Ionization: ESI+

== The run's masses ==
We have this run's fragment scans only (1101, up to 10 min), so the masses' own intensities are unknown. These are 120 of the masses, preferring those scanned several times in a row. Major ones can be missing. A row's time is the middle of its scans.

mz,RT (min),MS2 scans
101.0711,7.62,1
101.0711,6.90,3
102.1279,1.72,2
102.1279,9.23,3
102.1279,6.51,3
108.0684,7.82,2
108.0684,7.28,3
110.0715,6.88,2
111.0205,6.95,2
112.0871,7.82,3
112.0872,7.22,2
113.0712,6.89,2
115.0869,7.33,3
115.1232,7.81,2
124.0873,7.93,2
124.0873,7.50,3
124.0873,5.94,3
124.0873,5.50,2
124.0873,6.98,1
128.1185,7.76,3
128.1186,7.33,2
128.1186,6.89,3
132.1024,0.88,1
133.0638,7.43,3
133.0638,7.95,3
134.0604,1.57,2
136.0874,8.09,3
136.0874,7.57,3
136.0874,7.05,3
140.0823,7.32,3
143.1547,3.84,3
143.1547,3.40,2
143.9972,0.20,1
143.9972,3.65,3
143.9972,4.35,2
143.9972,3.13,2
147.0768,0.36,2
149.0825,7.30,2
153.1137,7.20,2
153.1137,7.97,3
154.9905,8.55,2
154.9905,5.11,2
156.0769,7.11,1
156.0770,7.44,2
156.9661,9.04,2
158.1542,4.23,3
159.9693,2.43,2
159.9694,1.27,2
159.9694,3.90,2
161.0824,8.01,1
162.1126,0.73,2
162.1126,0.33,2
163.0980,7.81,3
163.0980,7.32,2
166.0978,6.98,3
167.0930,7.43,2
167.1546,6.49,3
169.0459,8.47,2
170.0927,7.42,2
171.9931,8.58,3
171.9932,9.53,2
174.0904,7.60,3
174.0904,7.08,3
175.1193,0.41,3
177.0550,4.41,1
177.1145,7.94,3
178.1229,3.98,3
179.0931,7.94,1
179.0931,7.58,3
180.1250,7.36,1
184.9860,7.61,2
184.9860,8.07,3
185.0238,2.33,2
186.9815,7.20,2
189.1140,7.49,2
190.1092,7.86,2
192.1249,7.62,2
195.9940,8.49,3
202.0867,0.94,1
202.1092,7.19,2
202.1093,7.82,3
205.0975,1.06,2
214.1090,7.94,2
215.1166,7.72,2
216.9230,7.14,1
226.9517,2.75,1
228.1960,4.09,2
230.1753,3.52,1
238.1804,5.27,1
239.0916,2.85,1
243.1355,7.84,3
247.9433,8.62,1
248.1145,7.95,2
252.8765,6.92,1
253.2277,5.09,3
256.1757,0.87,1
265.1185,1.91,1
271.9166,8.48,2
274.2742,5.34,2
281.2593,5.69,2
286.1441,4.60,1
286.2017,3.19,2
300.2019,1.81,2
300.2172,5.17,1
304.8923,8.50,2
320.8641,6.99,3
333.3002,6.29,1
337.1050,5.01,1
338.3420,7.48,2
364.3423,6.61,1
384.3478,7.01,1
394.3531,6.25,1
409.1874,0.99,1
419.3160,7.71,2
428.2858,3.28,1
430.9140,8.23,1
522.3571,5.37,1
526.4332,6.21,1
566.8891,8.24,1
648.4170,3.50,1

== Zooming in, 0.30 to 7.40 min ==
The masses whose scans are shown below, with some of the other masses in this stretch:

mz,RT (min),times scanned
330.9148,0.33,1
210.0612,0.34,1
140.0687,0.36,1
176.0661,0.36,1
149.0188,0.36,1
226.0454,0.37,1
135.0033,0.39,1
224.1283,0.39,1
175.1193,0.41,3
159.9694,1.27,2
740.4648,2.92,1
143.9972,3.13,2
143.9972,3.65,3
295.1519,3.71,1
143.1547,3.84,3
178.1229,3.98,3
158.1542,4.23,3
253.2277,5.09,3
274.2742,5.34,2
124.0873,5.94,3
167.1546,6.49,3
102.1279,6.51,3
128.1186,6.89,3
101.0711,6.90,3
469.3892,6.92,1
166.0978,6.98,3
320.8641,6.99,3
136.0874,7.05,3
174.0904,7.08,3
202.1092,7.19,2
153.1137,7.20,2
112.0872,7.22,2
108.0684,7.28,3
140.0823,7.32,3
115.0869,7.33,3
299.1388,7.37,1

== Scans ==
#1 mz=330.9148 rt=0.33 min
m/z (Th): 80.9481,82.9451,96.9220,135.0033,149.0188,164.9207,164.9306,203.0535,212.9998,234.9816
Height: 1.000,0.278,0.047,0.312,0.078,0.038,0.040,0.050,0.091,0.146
Reads as inorganic or metal-containing ion. Estimated probability 0.80.

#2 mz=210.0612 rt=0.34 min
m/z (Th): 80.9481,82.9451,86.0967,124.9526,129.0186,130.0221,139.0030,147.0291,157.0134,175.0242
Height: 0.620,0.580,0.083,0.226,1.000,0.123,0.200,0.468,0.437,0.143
Assigned product ions: 175.0242 C6H7O6+, 157.0134 C6H5O5+, 147.0291 C5H7O5+, 129.0186 C5H5O4+. Likely Citric acid, O=C(O)CC(O)(CC(=O)O)C(=O)O (C6H8O7, [M+NH4]+). Estimated probability 0.76. Class: Carboxylic acids and derivatives.
Structure candidates for C6H8O7 [M+NH4]+, most likely first: Citric acid, O=C(O)CC(O)(CC(=O)O)C(=O)O: 0.76 | 2-(dioxiran-3-ylmethyl)-2-hydroxybutanedioic acid, O=C(O)CC(O)(CC1OO1)C(=O)O: 0.04 | something else: 0.20

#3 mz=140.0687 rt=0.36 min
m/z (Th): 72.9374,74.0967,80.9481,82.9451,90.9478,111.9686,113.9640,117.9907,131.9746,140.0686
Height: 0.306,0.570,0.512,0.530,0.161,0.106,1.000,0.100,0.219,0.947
Reads as inorganic or metal-containing ion. A better scan would help confirm this. Estimated probability 0.78.

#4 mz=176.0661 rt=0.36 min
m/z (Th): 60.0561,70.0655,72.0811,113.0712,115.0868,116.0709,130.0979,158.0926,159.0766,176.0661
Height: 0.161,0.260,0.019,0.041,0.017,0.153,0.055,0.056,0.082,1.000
Tentatively Guanidinosuccinate, N=C(N)NC(CC(=O)O)C(=O)O (C5H9N3O4, [M+H]+). Estimated probability 0.59. Class: Carboxylic acids and derivatives. A better scan would help confirm this.
Structure candidates for C5H9N3O4 [M+H]+, most likely first: Guanidinosuccinate, N=C(N)NC(CC(=O)O)C(=O)O: 0.59 | something else: 0.41

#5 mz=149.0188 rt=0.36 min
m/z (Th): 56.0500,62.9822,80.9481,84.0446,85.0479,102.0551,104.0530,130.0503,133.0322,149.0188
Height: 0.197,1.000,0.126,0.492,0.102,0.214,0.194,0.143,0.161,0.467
Unassigned.

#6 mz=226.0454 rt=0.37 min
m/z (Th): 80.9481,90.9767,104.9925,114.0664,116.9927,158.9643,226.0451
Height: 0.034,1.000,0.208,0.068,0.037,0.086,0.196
Reads as inorganic or metal-containing ion. Estimated probability 0.80.

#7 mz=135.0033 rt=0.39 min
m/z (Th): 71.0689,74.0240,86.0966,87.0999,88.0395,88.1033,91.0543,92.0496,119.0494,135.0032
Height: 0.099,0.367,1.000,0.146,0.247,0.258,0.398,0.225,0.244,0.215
Unassigned.

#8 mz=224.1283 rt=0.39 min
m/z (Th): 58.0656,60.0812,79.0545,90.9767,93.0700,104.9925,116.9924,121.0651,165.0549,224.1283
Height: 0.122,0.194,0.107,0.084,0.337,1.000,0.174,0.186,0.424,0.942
Assigned product ions: 165.0549 C9H9O3+, 121.0651 C8H9O+, 93.0700 C7H9+, 79.0545 C6H7+, 60.0812 C3H10N+, 58.0656 C3H8N+. Ion formula probably C12H18NO3+. Estimated probability 0.57.

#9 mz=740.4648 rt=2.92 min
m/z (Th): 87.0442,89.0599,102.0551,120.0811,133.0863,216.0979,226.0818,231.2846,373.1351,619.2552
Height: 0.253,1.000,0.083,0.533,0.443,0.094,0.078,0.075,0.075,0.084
Assigned product ions: 373.1351 C13H25O12+, 133.0863 C6H13O3+, 89.0599 C4H9O2+, 87.0442 C4H7O2+. Ion formula probably C32H70NO17+. Estimated probability 0.74.

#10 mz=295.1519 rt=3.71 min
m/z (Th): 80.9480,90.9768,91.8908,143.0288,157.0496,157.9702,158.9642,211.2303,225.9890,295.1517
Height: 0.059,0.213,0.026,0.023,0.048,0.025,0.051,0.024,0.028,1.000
Ion formula probably C14H24NaO5+. This ion alone may not settle the call.

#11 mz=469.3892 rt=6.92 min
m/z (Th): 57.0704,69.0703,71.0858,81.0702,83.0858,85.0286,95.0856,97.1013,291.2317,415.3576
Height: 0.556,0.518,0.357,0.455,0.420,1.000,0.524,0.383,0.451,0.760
Ranked ion formulas (unconfirmed): C28H53O5+, score 0.86. The first would be C28H52O5 as [M+H]+. Under C28H53O5+: peaks explained: 415.3576 C28H47O2+, 95.0856 C7H11+, 85.0286 C4H5O2+, 57.0704 C4H9+. Neutral losses: 3 H2O to 415.3576.

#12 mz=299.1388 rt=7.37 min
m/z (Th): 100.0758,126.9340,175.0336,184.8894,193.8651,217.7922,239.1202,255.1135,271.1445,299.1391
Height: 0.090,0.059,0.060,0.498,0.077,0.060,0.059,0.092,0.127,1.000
Neutral losses: CO to 271.1445. Fragments with one fitting formula: 100.0758 C5H10NO+.

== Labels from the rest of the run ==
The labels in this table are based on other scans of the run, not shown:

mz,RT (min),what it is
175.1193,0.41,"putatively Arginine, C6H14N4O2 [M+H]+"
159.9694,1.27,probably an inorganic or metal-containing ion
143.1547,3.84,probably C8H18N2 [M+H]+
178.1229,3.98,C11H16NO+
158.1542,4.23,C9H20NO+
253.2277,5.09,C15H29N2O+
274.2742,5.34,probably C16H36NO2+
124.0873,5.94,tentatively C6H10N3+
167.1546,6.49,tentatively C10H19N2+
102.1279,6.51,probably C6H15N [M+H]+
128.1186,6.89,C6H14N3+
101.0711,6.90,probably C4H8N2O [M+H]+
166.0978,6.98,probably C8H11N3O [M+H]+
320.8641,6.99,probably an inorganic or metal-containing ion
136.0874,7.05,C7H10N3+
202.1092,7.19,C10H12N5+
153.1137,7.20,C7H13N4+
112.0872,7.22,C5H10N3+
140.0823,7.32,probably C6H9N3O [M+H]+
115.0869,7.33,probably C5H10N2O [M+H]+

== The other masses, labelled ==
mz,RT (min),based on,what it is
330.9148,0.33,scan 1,probably an inorganic or metal-containing ion
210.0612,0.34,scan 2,"likely Citric acid, C6H8O7 [M+NH4]+"
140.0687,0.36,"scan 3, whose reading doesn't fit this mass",unknown
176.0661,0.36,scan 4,"tentatively Guanidinosuccinate, C5H9N3O4 [M+H]+"
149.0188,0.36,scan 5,unknown
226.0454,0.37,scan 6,probably an inorganic or metal-containing ion
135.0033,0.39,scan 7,unknown
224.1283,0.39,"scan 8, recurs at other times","tentatively C12H18NO3+ (perhaps background, or a peak's tail)"
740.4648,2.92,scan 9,tentatively C32H70NO17+
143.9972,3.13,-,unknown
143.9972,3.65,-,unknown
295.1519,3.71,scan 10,tentatively C14H24NaO5+
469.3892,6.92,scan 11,unknown
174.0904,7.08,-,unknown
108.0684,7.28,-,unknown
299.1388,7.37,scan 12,unknown